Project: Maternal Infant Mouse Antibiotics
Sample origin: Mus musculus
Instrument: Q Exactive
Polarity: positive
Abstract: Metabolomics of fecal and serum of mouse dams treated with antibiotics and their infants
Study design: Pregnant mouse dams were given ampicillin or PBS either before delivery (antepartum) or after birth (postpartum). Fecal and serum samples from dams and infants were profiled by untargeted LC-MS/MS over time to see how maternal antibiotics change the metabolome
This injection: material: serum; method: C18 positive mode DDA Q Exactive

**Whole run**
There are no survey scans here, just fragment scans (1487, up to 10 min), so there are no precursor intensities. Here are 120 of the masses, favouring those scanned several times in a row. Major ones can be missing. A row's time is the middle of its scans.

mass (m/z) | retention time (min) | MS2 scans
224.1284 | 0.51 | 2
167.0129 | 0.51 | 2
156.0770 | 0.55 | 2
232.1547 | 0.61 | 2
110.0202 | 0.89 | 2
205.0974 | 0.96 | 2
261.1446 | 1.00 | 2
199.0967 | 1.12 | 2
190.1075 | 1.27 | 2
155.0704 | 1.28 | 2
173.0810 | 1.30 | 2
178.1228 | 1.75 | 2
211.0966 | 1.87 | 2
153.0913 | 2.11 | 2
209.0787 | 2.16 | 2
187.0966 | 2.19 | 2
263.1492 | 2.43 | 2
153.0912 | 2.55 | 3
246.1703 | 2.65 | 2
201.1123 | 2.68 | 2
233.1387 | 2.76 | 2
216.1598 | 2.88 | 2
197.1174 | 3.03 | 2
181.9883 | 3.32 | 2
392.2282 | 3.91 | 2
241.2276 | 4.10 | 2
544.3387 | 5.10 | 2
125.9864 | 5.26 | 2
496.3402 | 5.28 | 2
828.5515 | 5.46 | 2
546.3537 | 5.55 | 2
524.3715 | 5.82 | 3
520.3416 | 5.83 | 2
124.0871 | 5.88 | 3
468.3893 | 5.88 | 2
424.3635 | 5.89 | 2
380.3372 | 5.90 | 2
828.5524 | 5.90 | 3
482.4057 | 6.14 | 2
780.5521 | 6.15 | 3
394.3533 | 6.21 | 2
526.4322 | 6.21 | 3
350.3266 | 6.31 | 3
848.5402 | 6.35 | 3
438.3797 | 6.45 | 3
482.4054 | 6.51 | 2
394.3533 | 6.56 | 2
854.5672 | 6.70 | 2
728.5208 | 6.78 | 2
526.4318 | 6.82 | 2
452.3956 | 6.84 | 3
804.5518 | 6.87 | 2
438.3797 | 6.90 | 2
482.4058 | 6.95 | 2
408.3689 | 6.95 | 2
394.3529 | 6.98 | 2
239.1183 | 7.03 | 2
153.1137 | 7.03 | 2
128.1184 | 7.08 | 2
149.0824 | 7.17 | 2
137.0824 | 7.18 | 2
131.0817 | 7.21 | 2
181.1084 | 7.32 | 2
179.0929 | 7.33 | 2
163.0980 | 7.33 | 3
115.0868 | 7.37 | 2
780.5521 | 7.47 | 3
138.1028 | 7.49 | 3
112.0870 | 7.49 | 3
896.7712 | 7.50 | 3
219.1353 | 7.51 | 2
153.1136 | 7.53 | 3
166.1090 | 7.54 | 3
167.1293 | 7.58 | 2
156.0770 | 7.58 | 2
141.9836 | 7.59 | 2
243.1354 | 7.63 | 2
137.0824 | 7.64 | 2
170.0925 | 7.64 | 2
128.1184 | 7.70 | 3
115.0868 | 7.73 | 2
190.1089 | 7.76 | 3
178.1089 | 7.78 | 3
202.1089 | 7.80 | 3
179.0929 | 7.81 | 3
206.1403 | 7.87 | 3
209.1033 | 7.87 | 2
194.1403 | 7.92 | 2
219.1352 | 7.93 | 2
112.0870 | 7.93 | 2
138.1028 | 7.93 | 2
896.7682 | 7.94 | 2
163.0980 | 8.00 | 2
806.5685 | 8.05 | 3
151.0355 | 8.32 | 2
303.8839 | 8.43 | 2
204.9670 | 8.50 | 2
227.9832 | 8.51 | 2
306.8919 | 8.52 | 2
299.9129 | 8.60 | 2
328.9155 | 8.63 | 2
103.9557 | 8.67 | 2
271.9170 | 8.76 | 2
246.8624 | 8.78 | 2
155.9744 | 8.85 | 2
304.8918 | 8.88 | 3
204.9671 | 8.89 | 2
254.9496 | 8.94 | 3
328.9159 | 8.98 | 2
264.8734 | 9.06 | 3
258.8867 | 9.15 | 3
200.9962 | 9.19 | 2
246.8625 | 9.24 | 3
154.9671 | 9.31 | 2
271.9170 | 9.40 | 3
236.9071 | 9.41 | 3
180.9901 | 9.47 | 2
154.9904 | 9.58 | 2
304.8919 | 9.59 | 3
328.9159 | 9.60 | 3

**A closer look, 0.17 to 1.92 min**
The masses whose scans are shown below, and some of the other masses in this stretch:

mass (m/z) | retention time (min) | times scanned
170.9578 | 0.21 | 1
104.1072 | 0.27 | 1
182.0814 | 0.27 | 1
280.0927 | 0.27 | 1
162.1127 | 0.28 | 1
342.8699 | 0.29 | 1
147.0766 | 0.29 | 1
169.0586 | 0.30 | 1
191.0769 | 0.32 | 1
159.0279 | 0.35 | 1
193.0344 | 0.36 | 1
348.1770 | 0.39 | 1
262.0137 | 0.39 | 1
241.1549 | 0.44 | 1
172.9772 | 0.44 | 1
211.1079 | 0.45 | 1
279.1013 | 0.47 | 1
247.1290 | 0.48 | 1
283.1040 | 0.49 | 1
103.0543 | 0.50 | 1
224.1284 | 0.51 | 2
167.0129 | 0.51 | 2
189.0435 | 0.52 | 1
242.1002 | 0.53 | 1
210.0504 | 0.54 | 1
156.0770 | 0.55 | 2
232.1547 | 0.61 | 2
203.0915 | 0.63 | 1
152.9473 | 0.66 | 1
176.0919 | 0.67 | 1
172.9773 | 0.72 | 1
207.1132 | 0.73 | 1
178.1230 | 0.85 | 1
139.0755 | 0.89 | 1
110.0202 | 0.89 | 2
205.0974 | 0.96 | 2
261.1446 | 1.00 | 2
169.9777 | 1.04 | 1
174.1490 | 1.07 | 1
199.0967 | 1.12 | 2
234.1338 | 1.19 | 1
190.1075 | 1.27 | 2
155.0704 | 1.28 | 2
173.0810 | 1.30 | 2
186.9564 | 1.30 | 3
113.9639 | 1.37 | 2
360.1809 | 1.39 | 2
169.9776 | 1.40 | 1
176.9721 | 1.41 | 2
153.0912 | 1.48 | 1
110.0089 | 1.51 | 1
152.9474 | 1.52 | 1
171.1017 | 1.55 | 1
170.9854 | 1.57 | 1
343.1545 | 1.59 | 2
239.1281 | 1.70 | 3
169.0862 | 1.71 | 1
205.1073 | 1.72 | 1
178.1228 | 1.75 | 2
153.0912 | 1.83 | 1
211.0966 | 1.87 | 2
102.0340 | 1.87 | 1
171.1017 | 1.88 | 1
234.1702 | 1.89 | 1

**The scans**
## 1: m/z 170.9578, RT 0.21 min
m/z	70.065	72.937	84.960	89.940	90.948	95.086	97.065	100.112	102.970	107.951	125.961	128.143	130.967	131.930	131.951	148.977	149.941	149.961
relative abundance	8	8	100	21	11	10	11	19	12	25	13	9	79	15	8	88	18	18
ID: Likely inorganic or metal-containing ion. Estimated probability 0.80.

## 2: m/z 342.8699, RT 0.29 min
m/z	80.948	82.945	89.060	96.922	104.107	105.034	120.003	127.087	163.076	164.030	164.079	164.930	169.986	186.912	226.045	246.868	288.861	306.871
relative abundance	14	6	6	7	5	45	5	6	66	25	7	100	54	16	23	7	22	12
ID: Small ions: 127.087 C6H11N2O+, 89.060 C4H9O2+.

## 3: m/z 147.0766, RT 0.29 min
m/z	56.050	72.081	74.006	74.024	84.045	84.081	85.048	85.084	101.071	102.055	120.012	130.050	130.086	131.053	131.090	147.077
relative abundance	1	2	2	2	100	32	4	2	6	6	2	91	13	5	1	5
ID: C5H10N2O3, seen as [M+H]+. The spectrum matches Glutamine, N=C(O)CCC(N)C(=O)O (MSI level 2). Compound class: Organic acids and derivatives > Carboxylic acids and derivatives.
Peaks: 56.050: C3H6N+ | 84.045: C4H6NO+ | 101.071: C4H9N2O+ | 102.055: C4H8NO2+ | 130.050: C5H8NO3+ | 147.077: C5H11N2O3+ precursor

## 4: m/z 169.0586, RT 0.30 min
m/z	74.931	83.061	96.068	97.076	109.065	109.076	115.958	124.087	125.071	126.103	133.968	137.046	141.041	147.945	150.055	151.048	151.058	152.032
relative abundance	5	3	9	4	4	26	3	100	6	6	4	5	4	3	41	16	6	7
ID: Comes out with scan 3, and the two masses fit one molecule, C5H10N2O3, as [M+H]+ there and [M+Na]+ here. So this ion is probably C5H10N2NaO3+.

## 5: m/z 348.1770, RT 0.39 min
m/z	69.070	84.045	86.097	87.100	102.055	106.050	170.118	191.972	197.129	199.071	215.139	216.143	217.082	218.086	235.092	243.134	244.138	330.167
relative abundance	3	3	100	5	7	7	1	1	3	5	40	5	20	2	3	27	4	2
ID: Tentatively Ile-Glu-Ser, CCC(C)C(N)C(=O)NC(CCC(=O)O)C(=O)NC(CO)C(=O)O or a related isomer (C14H25N3O7, [M+H]+). Estimated probability 0.57. Class: Polypeptides.
Peaks: 86.097: C5H12N+ | 102.055: C4H8NO2+ | 106.050: C3H8NO3+ | 199.071: C8H11N2O4+ | 215.139: C10H19N2O3+ | 217.082: C8H13N2O5+ | 243.134: C11H19N2O4+

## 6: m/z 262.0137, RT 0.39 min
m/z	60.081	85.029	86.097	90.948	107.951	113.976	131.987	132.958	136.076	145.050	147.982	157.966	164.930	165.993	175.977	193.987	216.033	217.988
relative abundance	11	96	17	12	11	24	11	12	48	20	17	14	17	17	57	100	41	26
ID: Likely inorganic or metal-containing ion. Estimated probability 0.80.

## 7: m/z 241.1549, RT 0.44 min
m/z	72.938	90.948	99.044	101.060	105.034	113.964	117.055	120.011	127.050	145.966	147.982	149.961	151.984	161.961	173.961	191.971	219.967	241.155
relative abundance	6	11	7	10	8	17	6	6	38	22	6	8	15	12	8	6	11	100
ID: Tentative composition C12H21N2O3+. This scan alone may not settle the call.

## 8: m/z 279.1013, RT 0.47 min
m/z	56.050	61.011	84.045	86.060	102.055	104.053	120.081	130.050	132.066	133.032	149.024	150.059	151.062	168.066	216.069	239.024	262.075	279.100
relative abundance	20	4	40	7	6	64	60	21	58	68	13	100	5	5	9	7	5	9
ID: Likely gamma-Glutamylmethionine, CSCCC(NC(=O)CCC(N)C(=O)O)C(=O)O (C10H18N2O5S, [M+H]+). Estimated probability 0.83.
Ranked candidates for C10H18N2O5S [M+H]+: gamma-Glutamylmethionine, CSCCC(NC(=O)CCC(N)C(=O)O)C(=O)O, p=0.83 | none of these, p=0.17
Peaks: 56.050: C3H6N+ | 61.011: C2H5S+ | 84.045: C4H6NO+ | 86.060: C4H8NO+ | 102.055: C4H8NO2+ | 104.053: C4H10NS+ | 120.081: C8H10N+ | 130.050: C5H8NO3+ | 132.066: C5H10NO3+ | 133.032: C5H9O2S+ | 149.024: C8H5O3+ | 150.059: C5H12NO2S+ | 168.066: C8H10NO3+ | 216.069: C9H14NO3S+ | 262.075: C10H16NO5S+ | 279.100: C10H19N2O5S+ precursor

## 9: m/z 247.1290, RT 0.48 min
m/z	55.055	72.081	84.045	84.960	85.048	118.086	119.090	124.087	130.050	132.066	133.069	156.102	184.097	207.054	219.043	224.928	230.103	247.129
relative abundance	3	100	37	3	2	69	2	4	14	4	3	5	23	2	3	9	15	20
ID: Tentatively gamma-glutamylvaline, CC(C)C(NC(=O)CCC(N)C(=O)O)C(=O)O (C10H18N2O5, [M+H]+). Estimated probability 0.70. Class: Carboxylic acids and derivatives.
Ranked candidates for C10H18N2O5 [M+H]+: gamma-glutamylvaline, CC(C)C(NC(=O)CCC(N)C(=O)O)C(=O)O, p=0.70 | 2-amino-5-[[(1S)-1-carboxybutyl]amino]-5-oxopentanoic acid, CCCC(NC(=O)CCC(N)C(=O)O)C(=O)O, p=0.04 | none of these, p=0.26
Peaks: 72.081: C4H10N+ | 84.045: C4H6NO+ | 118.086: C5H12NO2+ | 130.050: C5H8NO3+ | 132.066: C5H10NO3+ | 156.102: C8H14NO2+ | 184.097: C9H14NO3+ | 230.103: C10H16NO5+ | 247.129: C10H19N2O5+ precursor

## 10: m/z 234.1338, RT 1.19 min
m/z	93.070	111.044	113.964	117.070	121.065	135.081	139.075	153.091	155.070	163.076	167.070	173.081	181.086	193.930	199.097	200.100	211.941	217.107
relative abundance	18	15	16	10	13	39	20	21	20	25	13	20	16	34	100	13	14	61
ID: Composition C10H20NO5+; not identified further. Estimated probability 1.00.
Peaks: 93.070: C7H9+ | 111.044: C6H7O2+ | 117.070: C9H9+ | 121.065: C8H9O+ | 135.081: C9H11O+ | 139.075: C8H11O2+ | 153.091: C9H13O2+ | 155.070: C8H11O3+ | 163.076: C10H11O2+ | 167.070: C9H11O3+ | 173.081: C8H13O4+ | 181.086: C10H13O3+ | 199.097: C10H15O4+ | 217.107: C10H17O5+

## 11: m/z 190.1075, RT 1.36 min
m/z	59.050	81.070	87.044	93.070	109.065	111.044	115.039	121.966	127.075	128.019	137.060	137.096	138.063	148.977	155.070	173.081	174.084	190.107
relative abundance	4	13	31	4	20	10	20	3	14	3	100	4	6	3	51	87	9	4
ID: Composition C8H16NO4+; not identified further. Estimated probability 1.00.
Peaks: 81.070: C6H9+ | 87.044: C4H7O2+ | 109.065: C7H9O+ | 111.044: C6H7O2+ | 115.039: C5H7O3+ | 127.075: C7H11O2+ | 137.060: C8H9O2+ | 155.070: C8H11O3+ | 173.081: C8H13O4+ | 190.107: C8H16NO4+ precursor

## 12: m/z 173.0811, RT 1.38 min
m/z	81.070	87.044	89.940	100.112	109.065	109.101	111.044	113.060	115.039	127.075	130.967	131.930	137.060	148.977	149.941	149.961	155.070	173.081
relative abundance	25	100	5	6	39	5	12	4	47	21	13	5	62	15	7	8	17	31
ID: Composition C8H13O4+; not identified further. Estimated probability 0.97.
Peaks: 81.070: C6H9+ | 87.044: C4H7O2+ | 109.065: C7H9O+ | 111.044: C6H7O2+ | 113.060: C6H9O2+ | 115.039: C5H7O3+ | 127.075: C7H11O2+ | 137.060: C8H9O2+ | 155.070: C8H11O3+ | 173.081: C8H13O4+ precursor

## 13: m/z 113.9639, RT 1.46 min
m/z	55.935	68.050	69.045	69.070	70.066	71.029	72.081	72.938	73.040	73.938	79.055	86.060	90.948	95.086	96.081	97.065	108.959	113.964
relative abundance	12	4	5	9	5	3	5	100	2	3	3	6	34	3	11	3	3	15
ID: Probably not a sample metabolite as such: iron adduct ion, FeC2H4NO+. Estimated probability 0.97.

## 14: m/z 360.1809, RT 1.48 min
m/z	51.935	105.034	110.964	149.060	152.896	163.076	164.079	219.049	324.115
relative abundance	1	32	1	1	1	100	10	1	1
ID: Tentatively Di(propylene glycol) dibenzoate, CC(COCC(C)OC(=O)c1ccccc1)OC(=O)c1ccccc1 (C20H22O5, [M+NH4]+). Estimated probability 0.63. Class: Benzene and substituted derivatives.
Ranked candidates for C20H22O5 [M+NH4]+: Di(propylene glycol) dibenzoate, CC(COCC(C)OC(=O)c1ccccc1)OC(=O)c1ccccc1, p=0.63 | 2-(2-benzoyloxypropoxy)propyl benzoate, CC(COC(=O)c1ccccc1)OCC(C)OC(=O)c1ccccc1, p=0.14 | 2-(1-benzoyloxypropan-2-yloxy)propyl benzoate, CC(COC(=O)c1ccccc1)OC(C)COC(=O)c1ccccc1, p=0.06 | 3-(3-benzoyloxypropoxy)propyl benzoate, O=C(OCCCOCCCOC(=O)c1ccccc1)c1ccccc1, p=0.04 | none of these, p=0.13
Peaks: 105.034: C7H5O+ | 163.076: C10H11O2+

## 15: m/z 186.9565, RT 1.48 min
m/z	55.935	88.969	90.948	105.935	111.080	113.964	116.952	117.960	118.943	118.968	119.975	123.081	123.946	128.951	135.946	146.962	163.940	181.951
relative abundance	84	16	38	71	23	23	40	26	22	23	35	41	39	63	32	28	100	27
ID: Likely inorganic or metal-containing ion. Estimated probability 0.80.

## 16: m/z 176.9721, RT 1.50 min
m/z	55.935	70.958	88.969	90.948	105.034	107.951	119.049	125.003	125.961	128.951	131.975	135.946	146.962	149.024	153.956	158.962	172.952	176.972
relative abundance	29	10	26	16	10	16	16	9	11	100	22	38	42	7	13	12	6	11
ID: Likely inorganic or metal-containing ion. Estimated probability 0.80.

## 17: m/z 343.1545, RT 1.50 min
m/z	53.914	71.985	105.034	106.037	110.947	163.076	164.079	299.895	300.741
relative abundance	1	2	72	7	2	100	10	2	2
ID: Tentatively Di(propylene glycol) dibenzoate, CC(COCC(C)OC(=O)c1ccccc1)OC(=O)c1ccccc1 (C20H22O5, [M+H]+). Estimated probability 0.61. Class: Benzene and substituted derivatives.
Ranked candidates for C20H22O5 [M+H]+: Di(propylene glycol) dibenzoate, CC(COCC(C)OC(=O)c1ccccc1)OC(=O)c1ccccc1, p=0.61 | 2-(2-benzoyloxypropoxy)propyl benzoate, CC(COC(=O)c1ccccc1)OCC(C)OC(=O)c1ccccc1, p=0.11 | 3-(3-benzoyloxypropoxy)propyl benzoate, O=C(OCCCOCCCOC(=O)c1ccccc1)c1ccccc1, p=0.10 | 2-(1-benzoyloxypropan-2-yloxy)propyl benzoate, CC(COC(=O)c1ccccc1)OC(C)COC(=O)c1ccccc1, p=0.09 | none of these, p=0.09
Peaks: 105.034: C7H5O+ | 163.076: C10H11O2+

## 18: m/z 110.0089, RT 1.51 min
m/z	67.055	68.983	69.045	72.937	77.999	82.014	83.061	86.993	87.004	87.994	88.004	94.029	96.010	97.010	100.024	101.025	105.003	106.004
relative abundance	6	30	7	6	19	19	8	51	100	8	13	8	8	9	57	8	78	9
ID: Probably not a sample metabolite as such: magnesium adduct ion, MgC3H4NO2+. Estimated probability 0.96.

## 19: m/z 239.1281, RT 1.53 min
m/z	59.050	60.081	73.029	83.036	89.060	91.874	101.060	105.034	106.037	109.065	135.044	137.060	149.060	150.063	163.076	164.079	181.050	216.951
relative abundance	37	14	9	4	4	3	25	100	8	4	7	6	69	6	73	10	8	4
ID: C13H19O4+; most likely C13H18O4 as [M+H]+. No structure assigned. Estimated probability 0.71.
Peaks: 59.050: C3H7O+ | 73.029: C3H5O2+ | 89.060: C4H9O2+ | 101.060: C5H9O2+ | 105.034: C7H5O+ | 109.065: C7H9O+ | 135.044: C8H7O2+ | 137.060: C8H9O2+ | 149.060: C9H9O2+ | 163.076: C10H11O2+ | 181.050: C9H9O4+

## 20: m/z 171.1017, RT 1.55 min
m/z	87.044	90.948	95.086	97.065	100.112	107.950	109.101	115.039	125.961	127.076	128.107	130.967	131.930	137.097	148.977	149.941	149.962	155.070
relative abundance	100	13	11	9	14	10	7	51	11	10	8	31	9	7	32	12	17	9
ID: Tentative composition C9H15O3+. Estimated probability 0.89.
Peaks: 87.044: C4H7O2+ | 95.086: C7H11+ | 97.065: C6H9O+ | 109.101: C8H13+ | 115.039: C5H7O3+ | 127.076: C7H11O2+ | 155.070: C8H11O3+

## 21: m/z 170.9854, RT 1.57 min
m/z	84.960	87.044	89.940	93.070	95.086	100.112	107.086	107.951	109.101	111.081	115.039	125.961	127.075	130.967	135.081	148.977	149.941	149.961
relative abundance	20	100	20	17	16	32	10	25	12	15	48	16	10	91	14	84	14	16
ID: Likely inorganic or metal-containing ion. Estimated probability 0.80.

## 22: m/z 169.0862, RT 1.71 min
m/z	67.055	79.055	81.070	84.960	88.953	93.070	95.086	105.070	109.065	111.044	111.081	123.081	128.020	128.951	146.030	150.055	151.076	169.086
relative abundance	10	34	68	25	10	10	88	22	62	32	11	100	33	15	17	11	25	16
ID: Composition C9H13O3+; not identified further. Possibly formed in the source. Estimated probability 1.00.
Peaks: 67.055: C5H7+ | 79.055: C6H7+ | 81.070: C6H9+ | 93.070: C7H9+ | 95.086: C7H11+ | 105.070: C8H9+ | 109.065: C7H9O+ | 111.044: C6H7O2+ | 111.081: C7H11O+ | 123.081: C8H11O+ | 151.076: C9H11O2+ | 169.086: C9H13O3+ precursor

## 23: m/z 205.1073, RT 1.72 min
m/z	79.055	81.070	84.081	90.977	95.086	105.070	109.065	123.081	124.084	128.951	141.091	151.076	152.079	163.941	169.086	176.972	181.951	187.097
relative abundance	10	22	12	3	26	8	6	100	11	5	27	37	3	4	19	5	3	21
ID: Losses from the precursor: H2O to 187.097, 2 H2O to 169.086, 3 H2O to 151.076, CH2O2 + H2O to 141.091. Small ions: 141.091 C8H13O2+, 95.086 C7H11+, 84.081 C5H10N+, 81.070 C6H9+.

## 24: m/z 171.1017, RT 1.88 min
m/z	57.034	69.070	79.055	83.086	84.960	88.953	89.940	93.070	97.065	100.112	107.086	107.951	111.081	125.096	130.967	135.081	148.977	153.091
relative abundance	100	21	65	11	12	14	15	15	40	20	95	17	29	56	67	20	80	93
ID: C9H15O3+; most likely C9H14O3 as [M+H]+. No structure assigned. Estimated probability 0.97.
Peaks: 57.034: C3H5O+ | 69.070: C5H9+ | 79.055: C6H7+ | 83.086: C6H11+ | 93.070: C7H9+ | 97.065: C6H9O+ | 107.086: C8H11+ | 111.081: C7H11O+ | 125.096: C8H13O+ | 135.081: C9H11O+ | 153.091: C9H13O2+

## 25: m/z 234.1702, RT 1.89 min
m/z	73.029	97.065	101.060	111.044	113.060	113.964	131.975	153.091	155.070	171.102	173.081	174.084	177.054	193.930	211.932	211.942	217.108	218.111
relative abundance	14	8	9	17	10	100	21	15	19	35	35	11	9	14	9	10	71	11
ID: Composition C11H24NO4+; not identified further. This scan alone may not settle the call. Much of the strong signal is not assigned to this ion.

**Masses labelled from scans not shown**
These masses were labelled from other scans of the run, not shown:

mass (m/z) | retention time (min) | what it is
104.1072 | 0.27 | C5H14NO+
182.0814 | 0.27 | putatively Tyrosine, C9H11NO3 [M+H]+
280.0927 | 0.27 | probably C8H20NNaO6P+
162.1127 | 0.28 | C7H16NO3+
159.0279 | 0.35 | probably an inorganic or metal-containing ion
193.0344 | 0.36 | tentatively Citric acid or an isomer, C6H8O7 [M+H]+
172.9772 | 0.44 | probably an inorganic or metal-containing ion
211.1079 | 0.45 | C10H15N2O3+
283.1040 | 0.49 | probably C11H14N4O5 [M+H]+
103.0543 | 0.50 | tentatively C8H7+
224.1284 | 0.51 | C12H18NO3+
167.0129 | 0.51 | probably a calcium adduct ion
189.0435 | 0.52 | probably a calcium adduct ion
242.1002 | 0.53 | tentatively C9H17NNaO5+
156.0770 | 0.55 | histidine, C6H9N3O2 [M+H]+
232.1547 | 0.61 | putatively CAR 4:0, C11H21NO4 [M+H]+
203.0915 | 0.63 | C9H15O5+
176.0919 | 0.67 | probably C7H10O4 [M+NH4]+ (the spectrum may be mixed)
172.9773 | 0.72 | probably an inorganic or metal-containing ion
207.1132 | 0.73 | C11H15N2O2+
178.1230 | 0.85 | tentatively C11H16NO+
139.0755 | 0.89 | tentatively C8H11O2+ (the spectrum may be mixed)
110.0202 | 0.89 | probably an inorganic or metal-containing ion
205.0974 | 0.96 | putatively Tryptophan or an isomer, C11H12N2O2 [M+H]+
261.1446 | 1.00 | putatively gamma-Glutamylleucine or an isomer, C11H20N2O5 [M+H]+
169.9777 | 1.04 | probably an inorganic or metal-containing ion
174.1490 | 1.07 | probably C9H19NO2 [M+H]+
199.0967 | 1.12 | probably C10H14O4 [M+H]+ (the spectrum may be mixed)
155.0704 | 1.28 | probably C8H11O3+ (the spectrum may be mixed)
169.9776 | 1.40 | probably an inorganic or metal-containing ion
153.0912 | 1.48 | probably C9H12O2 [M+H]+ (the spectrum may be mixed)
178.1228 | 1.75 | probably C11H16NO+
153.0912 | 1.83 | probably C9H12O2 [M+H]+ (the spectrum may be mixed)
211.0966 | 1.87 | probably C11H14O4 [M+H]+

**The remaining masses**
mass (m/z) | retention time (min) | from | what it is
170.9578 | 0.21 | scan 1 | probably an inorganic or metal-containing ion
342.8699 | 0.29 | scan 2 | unlabelled
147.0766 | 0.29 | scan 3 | putatively Glutamine, C5H10N2O3 [M+H]+
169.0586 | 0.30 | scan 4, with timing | probably [M+Na]+ of the molecule that gives 147.0766 (putatively Glutamine)
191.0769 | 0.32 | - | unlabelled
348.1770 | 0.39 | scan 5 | tentatively Ile-Glu-Ser or an isomer, C14H25N3O7 [M+H]+
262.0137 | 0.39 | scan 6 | probably an inorganic or metal-containing ion
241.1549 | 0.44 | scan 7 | tentatively C12H21N2O3+
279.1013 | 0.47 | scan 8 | likely gamma-Glutamylmethionine, C10H18N2O5S [M+H]+
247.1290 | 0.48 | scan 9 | tentatively gamma-glutamylvaline, C10H18N2O5 [M+H]+
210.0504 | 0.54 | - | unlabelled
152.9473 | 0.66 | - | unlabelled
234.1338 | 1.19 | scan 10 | C10H20NO5+
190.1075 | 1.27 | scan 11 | C8H16NO4+
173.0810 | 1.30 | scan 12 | C8H13O4+
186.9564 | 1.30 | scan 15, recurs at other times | probably an inorganic or metal-containing ion (perhaps background, or a peak's tail)
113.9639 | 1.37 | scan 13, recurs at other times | probably an iron adduct ion (perhaps background, or a peak's tail)
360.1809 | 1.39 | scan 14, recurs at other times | tentatively Di(propylene glycol) dibenzoate, C20H22O5 [M+NH4]+, usually a lab contaminant (perhaps background, or a peak's tail)
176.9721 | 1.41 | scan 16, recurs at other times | probably an inorganic or metal-containing ion (perhaps background, or a peak's tail)
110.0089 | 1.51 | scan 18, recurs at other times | probably a magnesium adduct ion (perhaps background, or a peak's tail)
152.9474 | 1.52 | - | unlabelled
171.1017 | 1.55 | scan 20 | tentatively C9H15O3+
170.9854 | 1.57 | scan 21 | probably an inorganic or metal-containing ion
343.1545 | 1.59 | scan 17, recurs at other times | tentatively Di(propylene glycol) dibenzoate, C20H22O5 [M+H]+, usually a lab contaminant (perhaps background, or a peak's tail)
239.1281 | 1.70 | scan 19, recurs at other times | probably C13H18O4 [M+H]+ (perhaps background, or a peak's tail)
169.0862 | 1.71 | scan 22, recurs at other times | C9H13O3+ (perhaps background, or a peak's tail)
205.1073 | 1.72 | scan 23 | unlabelled
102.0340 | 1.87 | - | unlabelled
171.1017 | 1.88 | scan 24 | probably C9H14O3 [M+H]+
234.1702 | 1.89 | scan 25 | probably C11H24NO4+ (the spectrum may be mixed)

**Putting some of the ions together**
- At 0.29 min, 2 masses probably come from one molecule, putatively Glutamine (C5H10N2O3): 147.0766 [M+H]+ and 169.0586 [M+Na]+.